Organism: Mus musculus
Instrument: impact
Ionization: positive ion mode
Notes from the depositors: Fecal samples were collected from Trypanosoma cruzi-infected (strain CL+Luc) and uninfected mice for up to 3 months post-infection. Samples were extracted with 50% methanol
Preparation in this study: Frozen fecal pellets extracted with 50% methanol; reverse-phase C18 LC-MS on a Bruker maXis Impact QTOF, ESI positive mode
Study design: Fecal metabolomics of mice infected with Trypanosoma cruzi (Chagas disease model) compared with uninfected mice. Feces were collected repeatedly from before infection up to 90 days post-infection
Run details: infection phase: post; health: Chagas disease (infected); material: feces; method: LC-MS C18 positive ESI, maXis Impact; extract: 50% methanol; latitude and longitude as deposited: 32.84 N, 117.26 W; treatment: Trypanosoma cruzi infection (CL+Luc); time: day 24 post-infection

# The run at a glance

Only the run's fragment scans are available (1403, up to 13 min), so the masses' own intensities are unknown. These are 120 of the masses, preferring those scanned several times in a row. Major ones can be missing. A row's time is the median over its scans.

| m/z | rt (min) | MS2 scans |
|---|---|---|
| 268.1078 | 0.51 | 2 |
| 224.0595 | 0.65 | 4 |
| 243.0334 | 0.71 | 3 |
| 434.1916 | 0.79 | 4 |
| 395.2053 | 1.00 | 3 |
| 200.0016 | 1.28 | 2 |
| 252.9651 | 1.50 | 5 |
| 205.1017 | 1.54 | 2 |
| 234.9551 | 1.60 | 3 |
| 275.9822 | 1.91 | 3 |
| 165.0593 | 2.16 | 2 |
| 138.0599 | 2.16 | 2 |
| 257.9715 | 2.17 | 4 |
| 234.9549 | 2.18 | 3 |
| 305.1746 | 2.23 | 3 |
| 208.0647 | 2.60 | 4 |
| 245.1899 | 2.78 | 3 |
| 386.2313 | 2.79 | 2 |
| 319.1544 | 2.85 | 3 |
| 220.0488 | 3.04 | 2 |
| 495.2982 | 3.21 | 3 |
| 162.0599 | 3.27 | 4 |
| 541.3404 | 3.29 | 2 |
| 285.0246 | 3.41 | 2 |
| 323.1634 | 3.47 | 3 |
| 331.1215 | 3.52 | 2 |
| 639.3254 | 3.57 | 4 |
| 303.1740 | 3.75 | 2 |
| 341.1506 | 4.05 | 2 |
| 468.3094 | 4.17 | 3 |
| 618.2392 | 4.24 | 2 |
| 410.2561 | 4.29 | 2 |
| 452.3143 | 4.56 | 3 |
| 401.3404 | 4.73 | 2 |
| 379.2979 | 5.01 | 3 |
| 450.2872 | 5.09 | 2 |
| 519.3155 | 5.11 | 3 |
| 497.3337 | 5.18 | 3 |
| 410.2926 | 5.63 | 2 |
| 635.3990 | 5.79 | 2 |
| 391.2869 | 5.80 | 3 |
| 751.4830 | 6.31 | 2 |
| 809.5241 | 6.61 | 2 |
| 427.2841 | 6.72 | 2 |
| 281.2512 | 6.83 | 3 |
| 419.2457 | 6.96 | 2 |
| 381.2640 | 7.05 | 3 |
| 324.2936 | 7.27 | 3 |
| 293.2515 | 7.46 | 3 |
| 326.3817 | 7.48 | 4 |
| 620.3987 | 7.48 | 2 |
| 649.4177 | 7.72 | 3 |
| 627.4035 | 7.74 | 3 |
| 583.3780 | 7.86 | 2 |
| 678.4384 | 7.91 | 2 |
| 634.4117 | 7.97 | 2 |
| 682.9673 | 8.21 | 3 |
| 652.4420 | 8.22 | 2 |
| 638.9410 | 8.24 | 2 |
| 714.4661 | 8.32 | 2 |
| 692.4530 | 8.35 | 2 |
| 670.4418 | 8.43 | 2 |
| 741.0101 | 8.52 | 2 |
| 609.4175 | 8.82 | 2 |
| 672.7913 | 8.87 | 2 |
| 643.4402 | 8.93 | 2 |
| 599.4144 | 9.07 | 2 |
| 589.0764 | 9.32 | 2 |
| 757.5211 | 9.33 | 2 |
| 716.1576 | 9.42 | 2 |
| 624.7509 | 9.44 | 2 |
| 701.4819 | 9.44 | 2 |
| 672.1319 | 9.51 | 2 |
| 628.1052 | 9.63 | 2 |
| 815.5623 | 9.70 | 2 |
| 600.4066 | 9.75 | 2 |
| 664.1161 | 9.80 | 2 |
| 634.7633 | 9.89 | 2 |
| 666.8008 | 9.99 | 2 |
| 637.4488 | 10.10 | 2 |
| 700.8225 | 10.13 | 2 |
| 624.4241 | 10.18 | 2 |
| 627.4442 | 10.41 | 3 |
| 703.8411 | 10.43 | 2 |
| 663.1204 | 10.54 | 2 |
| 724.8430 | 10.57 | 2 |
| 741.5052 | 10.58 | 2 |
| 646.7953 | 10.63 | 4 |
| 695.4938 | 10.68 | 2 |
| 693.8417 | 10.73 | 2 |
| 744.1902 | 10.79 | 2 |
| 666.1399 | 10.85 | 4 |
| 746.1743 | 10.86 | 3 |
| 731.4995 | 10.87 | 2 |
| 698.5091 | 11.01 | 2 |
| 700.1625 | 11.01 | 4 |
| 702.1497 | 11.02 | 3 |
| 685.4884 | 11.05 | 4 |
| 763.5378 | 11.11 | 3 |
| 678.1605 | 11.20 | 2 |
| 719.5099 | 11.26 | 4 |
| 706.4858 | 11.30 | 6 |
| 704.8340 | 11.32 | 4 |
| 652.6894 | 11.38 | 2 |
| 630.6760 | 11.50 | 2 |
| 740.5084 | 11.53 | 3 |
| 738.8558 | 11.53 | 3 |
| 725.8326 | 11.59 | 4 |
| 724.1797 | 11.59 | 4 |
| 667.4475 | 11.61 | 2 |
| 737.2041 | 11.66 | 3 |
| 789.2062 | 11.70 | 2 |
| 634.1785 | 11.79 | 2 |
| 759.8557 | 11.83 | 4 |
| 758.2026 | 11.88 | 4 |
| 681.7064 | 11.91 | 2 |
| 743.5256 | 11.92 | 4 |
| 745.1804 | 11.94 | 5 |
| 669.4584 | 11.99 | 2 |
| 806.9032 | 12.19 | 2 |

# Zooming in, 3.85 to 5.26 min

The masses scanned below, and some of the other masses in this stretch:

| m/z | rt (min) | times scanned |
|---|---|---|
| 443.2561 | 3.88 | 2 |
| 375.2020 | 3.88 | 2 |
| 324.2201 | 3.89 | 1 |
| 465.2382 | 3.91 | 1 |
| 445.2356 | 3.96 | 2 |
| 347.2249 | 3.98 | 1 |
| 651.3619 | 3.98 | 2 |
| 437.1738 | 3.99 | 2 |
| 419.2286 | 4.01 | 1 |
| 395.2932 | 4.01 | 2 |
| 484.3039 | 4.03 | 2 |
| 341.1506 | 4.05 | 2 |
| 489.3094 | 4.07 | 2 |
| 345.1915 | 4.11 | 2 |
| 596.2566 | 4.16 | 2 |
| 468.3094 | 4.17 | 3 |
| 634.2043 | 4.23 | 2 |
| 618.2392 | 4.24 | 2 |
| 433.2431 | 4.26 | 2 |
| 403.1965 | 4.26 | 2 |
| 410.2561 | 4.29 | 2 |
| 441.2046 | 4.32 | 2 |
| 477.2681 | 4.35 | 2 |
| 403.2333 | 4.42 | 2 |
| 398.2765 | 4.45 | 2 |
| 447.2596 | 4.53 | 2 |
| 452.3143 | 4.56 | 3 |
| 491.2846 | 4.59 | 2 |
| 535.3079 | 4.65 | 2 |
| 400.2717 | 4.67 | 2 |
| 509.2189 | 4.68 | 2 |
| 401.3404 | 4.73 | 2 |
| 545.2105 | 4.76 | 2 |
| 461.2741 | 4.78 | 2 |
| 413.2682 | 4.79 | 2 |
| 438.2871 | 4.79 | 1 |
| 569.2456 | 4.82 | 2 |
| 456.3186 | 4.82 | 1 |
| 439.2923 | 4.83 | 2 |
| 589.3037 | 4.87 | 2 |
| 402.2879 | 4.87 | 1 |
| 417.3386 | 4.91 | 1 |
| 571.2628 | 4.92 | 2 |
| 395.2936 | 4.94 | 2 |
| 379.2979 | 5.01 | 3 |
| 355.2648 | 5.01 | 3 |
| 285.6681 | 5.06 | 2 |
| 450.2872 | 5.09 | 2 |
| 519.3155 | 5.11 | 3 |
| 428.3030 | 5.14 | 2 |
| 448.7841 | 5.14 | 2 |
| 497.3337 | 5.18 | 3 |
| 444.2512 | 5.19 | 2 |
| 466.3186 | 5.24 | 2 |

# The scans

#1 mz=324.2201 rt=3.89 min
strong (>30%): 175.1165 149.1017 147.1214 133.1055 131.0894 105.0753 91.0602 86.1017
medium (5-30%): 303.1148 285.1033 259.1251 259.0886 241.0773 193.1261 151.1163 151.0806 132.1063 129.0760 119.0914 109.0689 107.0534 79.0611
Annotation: Best ion formula, uncertain: C18H30NO4+. Much of the strong signal is not assigned to this ion.

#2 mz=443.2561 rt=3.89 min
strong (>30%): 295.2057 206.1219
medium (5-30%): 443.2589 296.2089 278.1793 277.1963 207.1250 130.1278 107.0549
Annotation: Best ion formula, uncertain: C25H35N2O5+. A better scan would help confirm this. Much of the strong signal is not assigned to this ion.

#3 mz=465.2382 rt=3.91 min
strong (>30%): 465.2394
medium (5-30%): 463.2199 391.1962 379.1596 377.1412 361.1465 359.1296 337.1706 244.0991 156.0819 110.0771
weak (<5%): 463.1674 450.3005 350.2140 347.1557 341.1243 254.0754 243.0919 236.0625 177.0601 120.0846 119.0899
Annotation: Likely formula C25H34N2O5 ([M+Na]+, ion C25H34N2NaO5+). This ion alone may not settle the call.
Peaks: m/z 156.0819 C11H10N+; m/z 244.0991 C14H14NO3+; m/z 377.1412 C21H22NaO5+; m/z 391.1962 C25H27O4+; m/z 465.2394 C25H34N2NaO5+ precursor

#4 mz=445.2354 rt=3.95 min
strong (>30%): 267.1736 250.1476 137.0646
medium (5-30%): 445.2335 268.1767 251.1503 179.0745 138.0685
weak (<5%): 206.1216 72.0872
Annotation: Tentatively JBIR-94, COc1cc(CCC(=O)NCCCCNC(=O)CCc2ccc(O)c(OC)c2)ccc1O (C24H32N2O6, [M+H]+). Likely class: Phenols.
Chance of each structure for C24H32N2O6 [M+H]+: JBIR-94, COc1cc(CCC(=O)NCCCCNC(=O)CCc2ccc(O)c(OC)c2)ccc1O 67%; something else 33%

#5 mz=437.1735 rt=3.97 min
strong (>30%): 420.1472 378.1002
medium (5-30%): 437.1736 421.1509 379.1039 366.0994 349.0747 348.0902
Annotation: Precursor loses NH3 to 420.1472, C3H9N to 378.1002. Candidate ion formulas, none certain: C24H25N2O6+, score 0.68; C16H29N4O8S+, score 0.14. Under C24H25N2O6+: assigned product ions: 420.1472 C24H22NO6+, 378.1002 C21H16NO6+, 366.0994 C20H16NO6+, 349.0747 C20H13O6+, 348.0902 C20H14NO5+. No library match.

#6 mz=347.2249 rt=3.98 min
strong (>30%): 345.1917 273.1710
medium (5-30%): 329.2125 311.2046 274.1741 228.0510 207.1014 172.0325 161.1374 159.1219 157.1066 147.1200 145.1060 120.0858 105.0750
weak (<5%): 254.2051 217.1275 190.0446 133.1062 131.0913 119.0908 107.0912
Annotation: The ion is C21H31O4+. A better scan would help confirm this. Much of the strong signal is not assigned to this ion.

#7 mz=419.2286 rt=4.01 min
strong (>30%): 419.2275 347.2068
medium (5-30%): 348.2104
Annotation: Likely formula C18H36O9 ([M+Na]+, ion C18H36NaO9+). Likely class: Carboxylic acids and derivatives.
Chance of each structure for C18H36O9 [M+Na]+: CCCOCCOCCOCCOCCOCCOCCOCCC(=O)O 6%; O=C(O)CCOCCCOCCCOCCCOCCCOCC(O)CO (in silico) 4%; CC(C)OCCOCCOCCOCCOCCOCCOCCC(=O)O 4%; COCCOCCOCCOCCOCCCOCCCOCCC(=O)O (in silico) 3%; something else 83%

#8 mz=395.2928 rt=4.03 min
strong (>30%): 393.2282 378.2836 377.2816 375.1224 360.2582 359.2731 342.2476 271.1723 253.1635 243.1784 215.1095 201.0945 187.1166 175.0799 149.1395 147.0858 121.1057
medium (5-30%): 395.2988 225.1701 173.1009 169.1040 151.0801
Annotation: Likely formula C22H38N2O4 ([M+H]+, ion C22H39N2O4+). Much of the strong signal is not assigned to this ion.

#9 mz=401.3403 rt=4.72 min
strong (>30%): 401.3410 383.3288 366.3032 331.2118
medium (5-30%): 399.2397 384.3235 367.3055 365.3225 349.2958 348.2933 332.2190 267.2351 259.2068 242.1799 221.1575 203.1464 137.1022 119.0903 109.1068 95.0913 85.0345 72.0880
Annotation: The ion is C22H45N2O4+. A better scan would help confirm this.

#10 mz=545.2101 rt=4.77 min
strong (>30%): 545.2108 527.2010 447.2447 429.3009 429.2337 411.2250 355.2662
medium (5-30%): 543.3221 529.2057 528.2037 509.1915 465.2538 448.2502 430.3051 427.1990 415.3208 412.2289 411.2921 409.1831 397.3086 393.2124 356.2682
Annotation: Precursor loses H2O to 527.2010, 2 H2O to 509.1915, SO3 to 465.2538. No formula scored well. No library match.

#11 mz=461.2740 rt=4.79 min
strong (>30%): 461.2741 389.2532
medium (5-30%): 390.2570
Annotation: Likely formula C21H42O9 ([M+Na]+, ion C21H42NaO9+).
Chance of each structure for C21H42O9 [M+Na]+: CC(O)COC(C)COC(C)COC(C)COC(C)COC(C)COCCC(=O)O 24%; CC(O)COC(C)COC(C)COC(C)COC(C)COC(C)COC(C)C(=O)O (in silico) 11%; something else 65%

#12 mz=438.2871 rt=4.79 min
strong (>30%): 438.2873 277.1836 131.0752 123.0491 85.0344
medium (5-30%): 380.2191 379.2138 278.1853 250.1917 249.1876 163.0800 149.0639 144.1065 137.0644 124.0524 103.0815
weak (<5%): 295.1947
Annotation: Best ion formula, uncertain: C24H40NO6+. A better scan would help confirm this.

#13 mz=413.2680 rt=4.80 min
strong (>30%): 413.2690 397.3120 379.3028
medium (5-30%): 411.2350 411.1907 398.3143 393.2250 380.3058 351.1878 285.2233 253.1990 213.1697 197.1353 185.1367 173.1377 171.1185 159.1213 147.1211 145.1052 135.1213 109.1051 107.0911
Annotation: Best ion formula, uncertain: C24H38NaO4+. Much of the strong signal is not assigned to this ion.

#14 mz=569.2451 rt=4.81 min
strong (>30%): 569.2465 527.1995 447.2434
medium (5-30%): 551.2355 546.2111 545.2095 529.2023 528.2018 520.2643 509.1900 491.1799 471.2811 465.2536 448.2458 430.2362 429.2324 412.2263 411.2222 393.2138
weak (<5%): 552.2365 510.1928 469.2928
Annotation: Precursor loses H2O to 551.2355, C3H6 to 527.1995, C6H8O6 to 393.2138. No formula scored well. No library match.

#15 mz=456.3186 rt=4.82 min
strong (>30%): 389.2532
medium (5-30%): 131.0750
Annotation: Comes out with scan 11, and the two masses fit one molecule, C21H42O9, as [M+Na]+ there and [M+NH4]+ here. That would make the ion C21H46NO9+.

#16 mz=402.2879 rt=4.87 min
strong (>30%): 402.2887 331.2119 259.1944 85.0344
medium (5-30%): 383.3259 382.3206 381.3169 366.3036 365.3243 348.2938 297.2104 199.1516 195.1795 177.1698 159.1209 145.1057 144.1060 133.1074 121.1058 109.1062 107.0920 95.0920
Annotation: The ion is C21H40NO6+. Much of the strong signal is not assigned to this ion.

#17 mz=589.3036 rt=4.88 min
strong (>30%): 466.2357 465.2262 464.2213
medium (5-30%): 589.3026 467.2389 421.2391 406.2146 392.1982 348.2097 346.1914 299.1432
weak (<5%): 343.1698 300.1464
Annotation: Likely formula C33H40N4O6 ([M+H]+, ion C33H41N4O6+). Likely class: Tetrapyrroles and derivatives.
Chance of each structure for C33H40N4O6 [M+H]+: CC=C1C(=CC2=NC(=Cc3[nH]c(CC4NC(=O)C(CC)=C4C)c(C)c3CCC(=O)O)C(CCC(=O)O)=C2C)NC(=O)C1C (in silico) 13%; something else 87%
Peaks: m/z 346.1914 C22H24N3O+; m/z 348.2097 C22H26N3O+; m/z 392.1982 C23H26N3O3+; m/z 406.2146 C24H28N3O3+; m/z 465.2262 C28H33O6+; m/z 466.2357 C26H32N3O5+; m/z 589.3026 C33H41N4O6+ precursor

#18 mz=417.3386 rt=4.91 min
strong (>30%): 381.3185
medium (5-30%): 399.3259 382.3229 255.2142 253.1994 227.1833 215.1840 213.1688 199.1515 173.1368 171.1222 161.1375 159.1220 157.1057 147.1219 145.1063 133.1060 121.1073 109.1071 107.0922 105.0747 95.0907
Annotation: The ion is C27H45O3+. A better scan would help confirm this. Much of the strong signal is not assigned to this ion.

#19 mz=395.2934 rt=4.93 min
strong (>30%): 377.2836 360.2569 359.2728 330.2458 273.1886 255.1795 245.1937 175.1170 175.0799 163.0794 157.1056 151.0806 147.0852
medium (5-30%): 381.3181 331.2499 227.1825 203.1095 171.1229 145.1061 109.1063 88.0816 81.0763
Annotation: Best ion formula, uncertain: C22H39N2O4+. A better scan would help confirm this. Much of the strong signal is not assigned to this ion.

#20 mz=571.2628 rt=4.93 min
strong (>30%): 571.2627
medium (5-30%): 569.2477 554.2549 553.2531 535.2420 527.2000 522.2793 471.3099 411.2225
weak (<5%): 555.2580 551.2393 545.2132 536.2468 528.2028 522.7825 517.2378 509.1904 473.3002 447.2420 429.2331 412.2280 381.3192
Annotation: Precursor loses H2O to 553.2531, 2 H2O to 535.2420. Candidate ion formulas, none certain: C28H45O8P2+, score 0.68. The first would be C28H44O8P2 as [M+H]+. Under C28H45O8P2+: fragments: 553.2531 C28H43O7P2+, 535.2420 C28H41O6P2+, 527.2000 C25H37O8P2+, 509.1904 C25H35O7P2+, 381.3192 C27H41O+. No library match.

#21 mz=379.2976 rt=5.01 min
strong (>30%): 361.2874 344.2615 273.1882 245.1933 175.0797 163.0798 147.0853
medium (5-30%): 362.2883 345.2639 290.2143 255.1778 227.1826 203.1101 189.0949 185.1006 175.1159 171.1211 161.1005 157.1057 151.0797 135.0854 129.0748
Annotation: Best ion formula, uncertain: C22H39N2O3+. A better scan would help confirm this. Much of the strong signal is not assigned to this ion.

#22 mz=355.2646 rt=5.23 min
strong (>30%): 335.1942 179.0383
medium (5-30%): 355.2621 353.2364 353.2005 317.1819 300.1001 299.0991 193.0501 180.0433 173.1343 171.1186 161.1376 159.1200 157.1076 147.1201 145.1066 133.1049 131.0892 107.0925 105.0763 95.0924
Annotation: Likely formula C24H38O4 ([M+H-2H2O]+, ion C24H35O2+). Much of the strong signal is not assigned to this ion.

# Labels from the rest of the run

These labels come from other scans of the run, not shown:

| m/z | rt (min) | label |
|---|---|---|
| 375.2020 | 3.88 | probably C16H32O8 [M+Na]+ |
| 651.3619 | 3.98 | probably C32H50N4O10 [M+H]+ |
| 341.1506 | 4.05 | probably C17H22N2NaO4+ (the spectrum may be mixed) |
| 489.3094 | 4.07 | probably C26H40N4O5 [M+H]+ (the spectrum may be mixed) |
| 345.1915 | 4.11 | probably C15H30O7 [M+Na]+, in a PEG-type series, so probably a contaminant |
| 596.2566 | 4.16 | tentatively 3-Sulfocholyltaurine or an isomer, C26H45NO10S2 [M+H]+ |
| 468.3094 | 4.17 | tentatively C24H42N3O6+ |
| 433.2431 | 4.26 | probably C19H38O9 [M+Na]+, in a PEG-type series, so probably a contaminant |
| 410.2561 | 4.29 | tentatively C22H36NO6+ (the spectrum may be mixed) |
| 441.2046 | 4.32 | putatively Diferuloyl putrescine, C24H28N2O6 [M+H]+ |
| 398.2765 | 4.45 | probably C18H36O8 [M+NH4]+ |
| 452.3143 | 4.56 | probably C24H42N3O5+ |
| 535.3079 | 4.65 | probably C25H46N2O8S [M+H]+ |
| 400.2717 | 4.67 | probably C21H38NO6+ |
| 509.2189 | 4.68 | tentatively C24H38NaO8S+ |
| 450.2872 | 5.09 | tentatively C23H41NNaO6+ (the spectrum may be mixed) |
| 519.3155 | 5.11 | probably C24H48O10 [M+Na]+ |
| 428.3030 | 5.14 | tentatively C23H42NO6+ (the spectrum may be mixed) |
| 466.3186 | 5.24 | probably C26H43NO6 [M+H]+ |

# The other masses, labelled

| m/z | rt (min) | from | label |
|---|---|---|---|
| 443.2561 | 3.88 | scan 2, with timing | probably [M+H]+ of the molecule that gives 465.2382 (C25H34N2O5) |
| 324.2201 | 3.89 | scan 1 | tentatively C18H30NO4+ (the spectrum may be mixed) |
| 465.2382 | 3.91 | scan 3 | probably C25H34N2O5 [M+Na]+ |
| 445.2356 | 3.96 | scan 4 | tentatively JBIR-94, C24H32N2O6 [M+H]+ |
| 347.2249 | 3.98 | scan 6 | probably C21H31O4+ (the spectrum may be mixed) |
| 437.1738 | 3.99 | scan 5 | unknown |
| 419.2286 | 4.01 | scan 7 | probably C18H36O9 [M+Na]+ |
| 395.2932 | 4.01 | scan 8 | probably C22H38N2O4 [M+H]+ (the spectrum may be mixed) |
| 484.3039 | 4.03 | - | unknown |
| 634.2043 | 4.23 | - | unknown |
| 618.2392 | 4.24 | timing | probably [M+Na]+ of the molecule that gives 596.2566 (tentatively 3-Sulfocholyltaurine or an isomer) |
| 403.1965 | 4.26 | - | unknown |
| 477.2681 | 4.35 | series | probably an ethoxylated polymer, one of a series with steps of C2H4O |
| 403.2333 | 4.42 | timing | probably [M+Na]+ of the molecule that gives 398.2765 (C18H36O8) |
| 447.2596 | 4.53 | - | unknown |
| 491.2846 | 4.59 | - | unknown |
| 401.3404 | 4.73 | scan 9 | probably C22H45N2O4+ |
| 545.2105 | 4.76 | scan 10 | unknown |
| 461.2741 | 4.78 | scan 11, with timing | probably [M+Na]+ of the molecule that gives 456.3186 (C21H42O9) |
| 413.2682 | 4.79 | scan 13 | tentatively C24H38NaO4+ (the spectrum may be mixed) |
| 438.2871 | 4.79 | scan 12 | tentatively C24H40NO6+ |
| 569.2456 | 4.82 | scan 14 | unknown |
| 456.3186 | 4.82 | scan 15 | probably C21H42O9 [M+NH4]+ |
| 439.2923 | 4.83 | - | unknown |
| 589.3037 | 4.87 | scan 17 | probably C33H40N4O6 [M+H]+ |
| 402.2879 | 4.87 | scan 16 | probably C21H40NO6+ (the spectrum may be mixed) |
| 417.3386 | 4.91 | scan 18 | probably C27H45O3+ (the spectrum may be mixed) |
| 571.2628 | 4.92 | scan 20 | unknown |
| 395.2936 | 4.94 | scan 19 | tentatively C22H39N2O4+ (the spectrum may be mixed) |
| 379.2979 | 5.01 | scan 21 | tentatively C22H39N2O3+ (the spectrum may be mixed) |
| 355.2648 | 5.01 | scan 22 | probably C24H38O4 [M+H-2H2O]+ (the spectrum may be mixed) |
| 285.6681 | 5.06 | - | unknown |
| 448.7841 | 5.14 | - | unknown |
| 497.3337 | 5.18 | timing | probably [M+H]+ of the molecule that gives 519.3155 (C24H48O10) |
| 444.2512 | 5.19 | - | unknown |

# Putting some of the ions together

- At 3.91 min, 2 masses probably come from one molecule, C25H34N2O5: 465.2382 [M+Na]+ and 443.2561 [M+H]+.
- At 4.16 min, 2 masses probably come from one molecule, tentatively 3-Sulfocholyltaurine or an isomer (C26H45NO10S2): 596.2566 [M+H]+ and 618.2392 [M+Na]+.
- At 4.45 min, 2 masses probably come from one molecule, C18H36O8: 398.2765 [M+NH4]+ and 403.2333 [M+Na]+.
- At 4.82 min, 2 masses probably come from one molecule, C21H42O9: 456.3186 [M+NH4]+ and 461.2741 [M+Na]+.
- At 5.11 min, 2 masses probably come from one molecule, C24H48O10: 519.3155 [M+Na]+ and 497.3337 [M+H]+.